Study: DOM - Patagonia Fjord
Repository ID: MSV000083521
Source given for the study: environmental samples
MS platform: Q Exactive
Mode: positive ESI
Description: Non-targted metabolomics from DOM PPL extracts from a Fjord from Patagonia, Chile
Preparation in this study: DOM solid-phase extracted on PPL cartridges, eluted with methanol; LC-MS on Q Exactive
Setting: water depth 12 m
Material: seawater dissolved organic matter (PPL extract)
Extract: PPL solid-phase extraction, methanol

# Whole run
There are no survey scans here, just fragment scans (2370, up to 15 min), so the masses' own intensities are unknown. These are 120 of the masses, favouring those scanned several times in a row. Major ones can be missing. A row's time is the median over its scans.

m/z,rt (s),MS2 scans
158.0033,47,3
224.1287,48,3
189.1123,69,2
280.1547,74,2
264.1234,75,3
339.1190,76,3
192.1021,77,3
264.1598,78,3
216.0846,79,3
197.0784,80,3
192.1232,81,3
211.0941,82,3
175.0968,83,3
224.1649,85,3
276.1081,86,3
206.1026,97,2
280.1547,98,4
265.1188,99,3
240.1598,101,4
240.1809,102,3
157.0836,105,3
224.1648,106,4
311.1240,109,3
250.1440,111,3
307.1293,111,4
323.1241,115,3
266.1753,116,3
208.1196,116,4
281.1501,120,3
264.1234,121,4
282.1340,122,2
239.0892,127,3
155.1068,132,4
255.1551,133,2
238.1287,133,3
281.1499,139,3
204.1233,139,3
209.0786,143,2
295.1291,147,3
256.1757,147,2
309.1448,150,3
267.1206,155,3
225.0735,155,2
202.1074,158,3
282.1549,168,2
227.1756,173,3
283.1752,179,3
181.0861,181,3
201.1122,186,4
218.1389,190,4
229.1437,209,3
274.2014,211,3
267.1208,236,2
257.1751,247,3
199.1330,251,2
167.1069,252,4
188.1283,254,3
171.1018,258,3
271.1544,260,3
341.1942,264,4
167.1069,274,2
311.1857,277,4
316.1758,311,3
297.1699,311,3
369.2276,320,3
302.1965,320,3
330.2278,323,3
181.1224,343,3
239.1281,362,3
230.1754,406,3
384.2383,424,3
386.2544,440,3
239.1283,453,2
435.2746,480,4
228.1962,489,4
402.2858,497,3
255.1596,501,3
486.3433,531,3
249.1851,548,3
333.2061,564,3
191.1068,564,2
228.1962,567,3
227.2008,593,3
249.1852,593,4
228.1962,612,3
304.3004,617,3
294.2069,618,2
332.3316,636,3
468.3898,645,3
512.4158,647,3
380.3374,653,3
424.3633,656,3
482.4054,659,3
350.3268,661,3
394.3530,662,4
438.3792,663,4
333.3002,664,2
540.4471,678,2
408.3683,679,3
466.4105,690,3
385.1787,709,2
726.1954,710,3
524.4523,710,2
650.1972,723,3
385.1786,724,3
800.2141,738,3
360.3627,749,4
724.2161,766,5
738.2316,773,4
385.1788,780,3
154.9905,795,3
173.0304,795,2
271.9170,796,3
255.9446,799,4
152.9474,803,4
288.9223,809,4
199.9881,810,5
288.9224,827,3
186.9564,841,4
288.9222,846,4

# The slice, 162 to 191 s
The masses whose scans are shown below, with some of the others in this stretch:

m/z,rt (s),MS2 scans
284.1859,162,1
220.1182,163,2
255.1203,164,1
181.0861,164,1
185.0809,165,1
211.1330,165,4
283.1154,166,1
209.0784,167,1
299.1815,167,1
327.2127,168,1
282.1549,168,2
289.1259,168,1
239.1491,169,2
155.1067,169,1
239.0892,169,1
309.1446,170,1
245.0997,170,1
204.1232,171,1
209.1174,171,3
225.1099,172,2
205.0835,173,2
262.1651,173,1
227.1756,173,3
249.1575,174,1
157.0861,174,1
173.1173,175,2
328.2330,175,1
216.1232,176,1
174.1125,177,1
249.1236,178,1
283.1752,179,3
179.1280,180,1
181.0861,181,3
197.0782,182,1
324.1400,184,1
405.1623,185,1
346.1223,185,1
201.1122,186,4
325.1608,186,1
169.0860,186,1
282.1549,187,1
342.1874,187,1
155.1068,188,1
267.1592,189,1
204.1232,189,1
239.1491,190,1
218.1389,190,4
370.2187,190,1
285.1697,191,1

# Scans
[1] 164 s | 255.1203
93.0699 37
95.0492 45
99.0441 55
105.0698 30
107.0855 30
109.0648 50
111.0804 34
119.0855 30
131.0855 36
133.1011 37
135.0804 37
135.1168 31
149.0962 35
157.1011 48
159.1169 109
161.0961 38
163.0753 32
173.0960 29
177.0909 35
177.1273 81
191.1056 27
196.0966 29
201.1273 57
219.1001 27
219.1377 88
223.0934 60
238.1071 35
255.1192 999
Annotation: Precursor loses CH4O to 223.0934, 2 H2O to 219.1001. Small ions: 157.1011 C12H13+, 131.0855 C10H11+, 119.0855 C9H11+, 111.0804 C7H11O+, 105.0698 C8H9+, 99.0441 C5H7O2+, 93.0699 C7H9+.

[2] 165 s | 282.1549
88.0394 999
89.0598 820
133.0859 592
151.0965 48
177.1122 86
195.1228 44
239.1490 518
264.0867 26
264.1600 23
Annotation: Ion formula C11H24NO7+; adduct and structure open. Class: Carboxylic acids and derivatives.
Assigned peaks:
  88.0394 = C3H6NO2+
  89.0598 = C4H9O2+
  151.0965 = C6H15O4+
  177.1122 = C8H17O4+
  195.1228 = C8H19O5+ (C3H5NO2 lost)
  239.1490 = C10H23O6+ (HNCO lost)

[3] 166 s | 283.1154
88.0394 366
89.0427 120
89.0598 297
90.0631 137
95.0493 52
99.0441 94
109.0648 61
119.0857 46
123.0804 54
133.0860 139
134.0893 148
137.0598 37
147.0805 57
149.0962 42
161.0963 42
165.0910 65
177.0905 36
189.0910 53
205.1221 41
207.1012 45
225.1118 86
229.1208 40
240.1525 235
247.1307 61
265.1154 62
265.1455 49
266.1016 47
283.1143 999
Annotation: Best ion formula, uncertain: C12H20NaO6+. This ion alone may not settle the call.

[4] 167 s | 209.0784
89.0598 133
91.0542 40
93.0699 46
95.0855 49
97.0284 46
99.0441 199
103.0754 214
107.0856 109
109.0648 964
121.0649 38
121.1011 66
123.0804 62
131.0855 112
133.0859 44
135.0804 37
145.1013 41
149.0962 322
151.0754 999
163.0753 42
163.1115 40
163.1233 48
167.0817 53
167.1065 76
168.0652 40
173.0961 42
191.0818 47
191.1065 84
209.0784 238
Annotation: Best ion formula, uncertain: C9H14NaO4+. This ion alone may not settle the call.
Assigned peaks:
  89.0598 = C4H9O2+
  91.0542 = C7H7+
  93.0699 = C7H9+
  95.0855 = C7H11+
  97.0284 = C5H5O2+
  99.0441 = C5H7O2+
  103.0754 = C5H11O2+
  107.0856 = C8H11+
  109.0648 = C7H9O+
  151.0754 = C9H11O2+
  209.0784 = C9H14NaO4+ (precursor)

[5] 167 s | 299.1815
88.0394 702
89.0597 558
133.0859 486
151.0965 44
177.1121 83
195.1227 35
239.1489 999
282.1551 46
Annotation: Likely NC(=O)OCCOCCOCCOCCOCCO (C11H23NO7, [M+NH4]+).
Structure candidates for C11H23NO7 [M+NH4]+, most likely first:
  0.74 NC(=O)OCCOCCOCCOCCOCCO
  0.26 not listed
Assigned peaks:
  88.0394 = C3H6NO2+
  89.0597 = C4H9O2+ (piece *CCOCCO)
  151.0965 = C6H15O4+ (piece *OCCOCCOCCO)
  177.1121 = C8H17O4+ (piece *CCOCCOCCOCCO)
  239.1489 = C10H23O6+ (piece *OCCOCCOCCOCCOCCO)
  282.1551 = C11H24NO7+ (NH3 lost)

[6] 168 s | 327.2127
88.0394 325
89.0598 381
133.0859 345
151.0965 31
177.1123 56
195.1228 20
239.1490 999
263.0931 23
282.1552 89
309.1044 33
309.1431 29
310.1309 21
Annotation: C13H31N2O7+; most likely C13H27NO7 as [M+NH4]+. No structure assigned.
Assigned peaks:
  88.0394 = C3H6NO2+
  89.0598 = C4H9O2+
  177.1123 = C8H17O4+
  239.1490 = C10H23O6+ (C3H8N2O lost)
  282.1552 = C11H24NO7+ (C2H7N lost)

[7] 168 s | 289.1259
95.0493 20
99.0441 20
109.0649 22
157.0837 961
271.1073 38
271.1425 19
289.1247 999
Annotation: Precursor loses C5H8O4 to 157.0837. Formula candidates: C11H22NaO7+, score 0.15.

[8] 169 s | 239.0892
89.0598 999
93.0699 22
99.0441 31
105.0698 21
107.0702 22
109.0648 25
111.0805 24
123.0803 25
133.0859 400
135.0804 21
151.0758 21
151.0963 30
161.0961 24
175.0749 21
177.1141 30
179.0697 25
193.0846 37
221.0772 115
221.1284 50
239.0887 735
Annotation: C10H16NaO5+; most likely C10H16O5 as [M+Na]+. No structure assigned.
Assigned peaks:
  89.0598 = C4H9O2+
  239.0887 = C10H16NaO5+ (precursor)

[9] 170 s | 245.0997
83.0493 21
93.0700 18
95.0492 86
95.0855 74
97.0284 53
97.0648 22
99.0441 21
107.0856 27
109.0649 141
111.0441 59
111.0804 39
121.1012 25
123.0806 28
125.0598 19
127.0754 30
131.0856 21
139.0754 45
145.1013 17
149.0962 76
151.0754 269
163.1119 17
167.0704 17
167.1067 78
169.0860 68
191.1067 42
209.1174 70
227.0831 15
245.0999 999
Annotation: C9H18NaO6+; most likely C9H18O6 as [M+Na]+. No structure assigned. This ion alone may not settle the call.
Assigned peaks:
  83.0493 = C5H7O+
  93.0700 = C7H9+
  95.0492 = C6H7O+
  95.0855 = C7H11+
  97.0284 = C5H5O2+
  97.0648 = C6H9O+
  99.0441 = C5H7O2+
  107.0856 = C8H11+
  109.0649 = C7H9O+
  111.0441 = C6H7O2+
  111.0804 = C7H11O+
  125.0598 = C7H9O2+
  127.0754 = C7H11O2+
  139.0754 = C8H11O2+
  151.0754 = C9H11O2+
  167.0704 = C9H11O3+
  169.0860 = C9H13O3+
  245.0999 = C9H18NaO6+ (precursor)

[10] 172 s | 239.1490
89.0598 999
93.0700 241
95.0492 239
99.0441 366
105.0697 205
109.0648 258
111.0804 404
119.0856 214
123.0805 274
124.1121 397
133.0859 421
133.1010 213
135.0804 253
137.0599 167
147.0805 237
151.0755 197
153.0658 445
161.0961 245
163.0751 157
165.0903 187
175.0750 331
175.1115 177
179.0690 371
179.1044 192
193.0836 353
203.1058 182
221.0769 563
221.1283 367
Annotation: Small ions: 153.0658 C7H9N2O2+, 124.1121 C8H14N+, 89.0598 C4H9O2+.

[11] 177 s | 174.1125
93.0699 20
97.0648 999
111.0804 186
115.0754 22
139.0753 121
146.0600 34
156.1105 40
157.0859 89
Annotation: C8H16NO3+; most likely C8H12O3 as [M+NH4]+. No structure assigned.
Assigned peaks:
  97.0648 = C6H9O+ (C2H7NO2 lost)
  111.0804 = C7H11O+ (CH5NO2 lost)
  139.0753 = C8H11O2+ (H2O + NH3 lost)
  157.0859 = C8H13O3+ (NH3 lost)

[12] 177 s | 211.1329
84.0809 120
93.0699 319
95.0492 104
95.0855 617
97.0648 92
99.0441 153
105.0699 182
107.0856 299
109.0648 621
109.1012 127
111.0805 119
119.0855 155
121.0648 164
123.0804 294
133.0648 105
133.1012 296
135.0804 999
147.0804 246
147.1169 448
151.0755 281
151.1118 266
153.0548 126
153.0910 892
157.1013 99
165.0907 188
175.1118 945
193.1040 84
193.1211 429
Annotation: Precursor ion composition C12H19O3+; no structure assigned.
Assigned peaks:
  93.0699 = C7H9+
  95.0492 = C6H7O+
  95.0855 = C7H11+
  97.0648 = C6H9O+
  99.0441 = C5H7O2+
  105.0699 = C8H9+
  107.0856 = C8H11+
  109.0648 = C7H9O+
  109.1012 = C8H13+
  111.0805 = C7H11O+
  119.0855 = C9H11+ (C3H8O3 lost)
  121.0648 = C8H9O+ (C4H10O2 lost)
  133.0648 = C9H9O+
  147.0804 = C10H11O+
  147.1169 = C11H15+ (CH2O2 + H2O lost)
  151.0755 = C9H11O2+ (C3H8O lost)
  151.1118 = C10H15O+ (C2H4O2 lost)
  153.0548 = C8H9O3+ (C4H10 lost)
  153.0910 = C9H13O2+ (C3H6O lost)
  157.1013 = C12H13+ (3 H2O lost)
  165.0907 = C10H13O2+ (C2H6O lost)
  175.1118 = C12H15O+ (2 H2O lost)

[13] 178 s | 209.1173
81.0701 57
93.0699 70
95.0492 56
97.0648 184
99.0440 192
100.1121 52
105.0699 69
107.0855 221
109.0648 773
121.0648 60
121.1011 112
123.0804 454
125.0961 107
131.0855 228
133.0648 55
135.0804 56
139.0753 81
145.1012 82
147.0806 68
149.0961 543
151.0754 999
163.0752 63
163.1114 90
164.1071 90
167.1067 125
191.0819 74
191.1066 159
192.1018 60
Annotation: Ion formula C12H17O3+; adduct and structure open.
Assigned peaks:
  81.0701 = C6H9+
  93.0699 = C7H9+
  95.0492 = C6H7O+
  97.0648 = C6H9O+
  99.0440 = C5H7O2+
  105.0699 = C8H9+
  107.0855 = C8H11+
  109.0648 = C7H9O+
  121.0648 = C8H9O+ (C4H8O2 lost)
  125.0961 = C8H13O+ (C4H4O2 lost)
  131.0855 = C10H11+ (C2H6O3 lost)
  133.0648 = C9H9O+ (C3H8O2 lost)
  139.0753 = C8H11O2+ (C4H6O lost)
  145.1012 = C11H13+ (CH2O2 + H2O lost)
  147.0806 = C10H11O+ (C2H6O2 lost)
  149.0961 = C10H13O+ (C2H4O2 lost)
  151.0754 = C9H11O2+ (C3H6O lost)
  163.0752 = C10H11O2+ (C2H6O lost)
  163.1114 = C11H15O+ (CH2O2 lost)
  167.1067 = C10H15O2+ (C2H2O lost)
  191.1066 = C12H15O2+ (H2O lost)

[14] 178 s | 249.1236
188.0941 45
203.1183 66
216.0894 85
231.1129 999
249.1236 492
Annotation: C13H17N2O3+; most likely C13H16N2O3 as [M+H]+. No structure assigned.
Assigned peaks:
  203.1183 = C12H15N2O+ (CH2O2 lost)
  231.1129 = C13H15N2O2+ (H2O lost)
  249.1236 = C13H17N2O3+ (precursor)

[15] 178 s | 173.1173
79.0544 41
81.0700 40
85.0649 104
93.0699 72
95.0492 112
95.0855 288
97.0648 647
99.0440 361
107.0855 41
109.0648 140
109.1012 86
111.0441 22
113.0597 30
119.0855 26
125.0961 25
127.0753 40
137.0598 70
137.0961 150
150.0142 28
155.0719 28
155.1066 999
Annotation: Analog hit: gamma-Decalactone | CCCCCCC1CCC(=O)O1 | [M+H]+ | delta +1.9793 | +O -CH2. Formula C9H16O3, [M+H]+. The scaffold is a hypothesis.
Assigned peaks:
  79.0544 = C6H7+
  81.0700 = C6H9+ (C3H8O3 lost)
  85.0649 = C5H9O+ (C4H8O2 lost)
  93.0699 = C7H9+
  95.0492 = C6H7O+
  95.0855 = C7H11+ (C2H6O3 lost)
  97.0648 = C6H9O+ (C3H8O2 lost)
  99.0440 = C5H7O2+ (C4H10O lost)
  107.0855 = C8H11+
  109.0648 = C7H9O+
  109.1012 = C8H13+ (CH2O2 + H2O lost)
  111.0441 = C6H7O2+
  113.0597 = C6H9O2+ (C3H8O lost)
  119.0855 = C9H11+ (3 H2O lost)
  125.0961 = C8H13O+ (CH4O2 lost)
  127.0753 = C7H11O2+ (C2H6O lost)
  137.0961 = C9H13O+ (2 H2O lost)
  155.1066 = C9H15O2+ (H2O lost)

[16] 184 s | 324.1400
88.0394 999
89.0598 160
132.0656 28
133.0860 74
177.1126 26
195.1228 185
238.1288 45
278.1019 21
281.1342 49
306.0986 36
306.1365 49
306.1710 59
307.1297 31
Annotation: Small ions: 89.0598 C4H9O2+, 88.0394 C3H6NO2+.

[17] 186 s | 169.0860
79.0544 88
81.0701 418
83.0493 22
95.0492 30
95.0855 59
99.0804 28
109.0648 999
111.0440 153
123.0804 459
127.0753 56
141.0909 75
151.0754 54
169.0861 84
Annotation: Ion formula C9H13O3+; adduct and structure open.
Assigned peaks:
  79.0544 = C6H7+ (C3H6O3 lost)
  81.0701 = C6H9+ (C3H4O3 lost)
  95.0855 = C7H11+ (C2H2O3 lost)
  109.0648 = C7H9O+ (C2H4O2 lost)
  111.0440 = C6H7O2+ (C3H6O lost)
  127.0753 = C7H11O2+ (C2H2O lost)
  141.0909 = C8H13O2+ (CO lost)
  151.0754 = C9H11O2+ (H2O lost)
  169.0861 = C9H13O3+ (precursor)

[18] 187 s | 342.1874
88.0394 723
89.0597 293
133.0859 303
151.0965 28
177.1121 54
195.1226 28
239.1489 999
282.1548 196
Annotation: Best ion formula, uncertain: C12H28N3O8+.
Assigned peaks:
  88.0394 = C3H6NO2+
  89.0597 = C4H9O2+
  177.1121 = C8H17O4+
  239.1489 = C10H23O6+
  282.1548 = C11H24NO7+ (CH4N2O lost)

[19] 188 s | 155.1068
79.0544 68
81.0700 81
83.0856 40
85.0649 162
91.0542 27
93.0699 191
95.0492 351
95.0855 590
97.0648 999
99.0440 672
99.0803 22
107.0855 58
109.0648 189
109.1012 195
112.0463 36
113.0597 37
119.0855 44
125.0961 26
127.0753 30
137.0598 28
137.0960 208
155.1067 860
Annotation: Ion formula C9H15O2+; adduct and structure open.
Assigned peaks:
  79.0544 = C6H7+ (C3H8O2 lost)
  81.0700 = C6H9+ (C3H6O2 lost)
  83.0856 = C6H11+ (C3H4O2 lost)
  85.0649 = C5H9O+ (C4H6O lost)
  93.0699 = C7H9+ (C2H6O2 lost)
  95.0492 = C6H7O+ (C3H8O lost)
  95.0855 = C7H11+ (C2H4O2 lost)
  97.0648 = C6H9O+ (C3H6O lost)
  99.0440 = C5H7O2+ (C4H8 lost)
  107.0855 = C8H11+ (CH4O2 lost)
  109.0648 = C7H9O+ (C2H6O lost)
  109.1012 = C8H13+ (CH2O2 lost)
  119.0855 = C9H11+ (2 H2O lost)
  137.0960 = C9H13O+ (H2O lost)
  155.1067 = C9H15O2+ (precursor)

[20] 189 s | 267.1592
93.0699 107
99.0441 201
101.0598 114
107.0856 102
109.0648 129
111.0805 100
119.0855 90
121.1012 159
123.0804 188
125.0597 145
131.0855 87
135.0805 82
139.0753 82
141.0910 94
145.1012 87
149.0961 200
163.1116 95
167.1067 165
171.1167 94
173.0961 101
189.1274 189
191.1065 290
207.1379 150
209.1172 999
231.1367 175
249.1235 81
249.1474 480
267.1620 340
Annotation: C15H23O4+; most likely C15H22O4 as [M+H]+. No structure assigned.
Assigned peaks:
  93.0699 = C7H9+
  99.0441 = C5H7O2+
  101.0598 = C5H9O2+
  107.0856 = C8H11+
  109.0648 = C7H9O+
  111.0805 = C7H11O+
  119.0855 = C9H11+
  125.0597 = C7H9O2+
  131.0855 = C10H11+
  139.0753 = C8H11O2+
  141.0910 = C8H13O2+
  145.1012 = C11H13+
  149.0961 = C10H13O+
  163.1116 = C11H15O+
  167.1067 = C10H15O2+
  171.1167 = C13H15+
  173.0961 = C12H13O+
  189.1274 = C13H17O+ (C2H6O3 lost)
  191.1065 = C12H15O2+ (C3H8O2 lost)
  207.1379 = C13H19O2+ (C2H4O2 lost)
  209.1172 = C12H17O3+ (C3H6O lost)
  267.1620 = C15H23O4+ (precursor)

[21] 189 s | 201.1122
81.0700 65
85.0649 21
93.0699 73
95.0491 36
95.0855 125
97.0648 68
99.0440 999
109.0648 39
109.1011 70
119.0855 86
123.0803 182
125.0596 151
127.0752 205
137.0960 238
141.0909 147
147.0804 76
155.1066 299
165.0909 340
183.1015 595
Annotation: Ion formula C10H17O4+; adduct and structure open.
Assigned peaks:
  81.0700 = C6H9+
  93.0699 = C7H9+
  95.0855 = C7H11+
  97.0648 = C6H9O+
  99.0440 = C5H7O2+
  109.1011 = C8H13+ (C2H4O4 lost)
  119.0855 = C9H11+
  125.0596 = C7H9O2+ (C3H8O2 lost)
  127.0752 = C7H11O2+ (C3H6O2 lost)
  137.0960 = C9H13O+ (CH2O2 + H2O lost)
  141.0909 = C8H13O2+ (C2H4O2 lost)
  147.0804 = C10H11O+ (3 H2O lost)
  155.1066 = C9H15O2+ (CH2O2 lost)
  165.0909 = C10H13O2+ (2 H2O lost)
  183.1015 = C10H15O3+ (H2O lost)

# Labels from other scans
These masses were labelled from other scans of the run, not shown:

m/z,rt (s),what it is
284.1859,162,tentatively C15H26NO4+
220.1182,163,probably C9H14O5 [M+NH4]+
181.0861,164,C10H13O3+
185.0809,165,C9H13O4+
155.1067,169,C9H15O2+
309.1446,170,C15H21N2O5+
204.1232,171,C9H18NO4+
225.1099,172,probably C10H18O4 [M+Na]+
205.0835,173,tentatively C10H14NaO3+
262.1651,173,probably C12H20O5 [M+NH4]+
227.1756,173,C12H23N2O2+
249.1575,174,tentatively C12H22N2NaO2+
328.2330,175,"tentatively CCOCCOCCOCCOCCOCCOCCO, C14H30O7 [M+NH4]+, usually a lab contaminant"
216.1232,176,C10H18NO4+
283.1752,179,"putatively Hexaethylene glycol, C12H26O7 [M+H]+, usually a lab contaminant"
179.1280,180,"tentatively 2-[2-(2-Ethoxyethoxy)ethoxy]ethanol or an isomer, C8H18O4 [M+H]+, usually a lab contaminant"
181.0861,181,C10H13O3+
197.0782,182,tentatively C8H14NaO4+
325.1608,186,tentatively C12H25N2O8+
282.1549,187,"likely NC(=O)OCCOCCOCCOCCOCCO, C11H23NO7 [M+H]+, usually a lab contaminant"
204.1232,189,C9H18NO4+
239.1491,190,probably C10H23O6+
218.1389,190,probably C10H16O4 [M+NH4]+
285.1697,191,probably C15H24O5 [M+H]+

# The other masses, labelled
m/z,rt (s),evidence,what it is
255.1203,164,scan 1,unassigned
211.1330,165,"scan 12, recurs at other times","C12H19O3+ (perhaps background, or a peak's tail)"
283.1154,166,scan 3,tentatively C12H20NaO6+
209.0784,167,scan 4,tentatively C9H14NaO4+
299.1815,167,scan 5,"likely NC(=O)OCCOCCOCCOCCOCCO, C11H23NO7 [M+NH4]+, usually a lab contaminant"
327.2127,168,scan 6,probably C13H27NO7 [M+NH4]+
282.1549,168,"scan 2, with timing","probably [M+H]+ of the molecule that gives 299.1815 (likely NC(=O)OCCOCCOCCOCCOCCO), usually a lab contaminant"
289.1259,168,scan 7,unassigned
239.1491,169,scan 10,unassigned
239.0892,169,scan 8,probably C10H16O5 [M+Na]+
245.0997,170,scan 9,probably C9H18O6 [M+Na]+
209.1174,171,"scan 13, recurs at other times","C12H17O3+ (perhaps background, or a peak's tail)"
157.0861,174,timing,probably [M+H]+ of the molecule that gives 174.1125 (C8H12O3)
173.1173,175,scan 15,probably C9H16O3 [M+H]+
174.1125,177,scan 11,probably C8H12O3 [M+NH4]+
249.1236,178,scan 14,probably C13H16N2O3 [M+H]+
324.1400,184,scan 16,unassigned
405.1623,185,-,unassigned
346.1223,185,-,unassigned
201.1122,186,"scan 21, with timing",probably [M+H]+ of the molecule that gives 218.1389 (C10H16O4)
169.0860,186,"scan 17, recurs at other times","C9H13O3+ (perhaps background, or a peak's tail)"
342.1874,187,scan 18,tentatively C12H28N3O8+
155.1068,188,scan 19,C9H15O2+
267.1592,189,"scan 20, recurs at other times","probably C15H22O4 [M+H]+ (perhaps background, or a peak's tail)"
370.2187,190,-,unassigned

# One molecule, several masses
- At 167 s, 2 masses probably come from one molecule, likely NC(=O)OCCOCCOCCOCCOCCO (C11H23NO7), usually a lab contaminant: 299.1815 [M+NH4]+ and 282.1549 [M+H]+.
- At 177 s, 2 masses probably come from one molecule, C8H12O3: 174.1125 [M+NH4]+ and 157.0861 [M+H]+.
- At 190 s, 2 masses probably come from one molecule, C10H16O4: 218.1389 [M+NH4]+ and 201.1122 [M+H]+.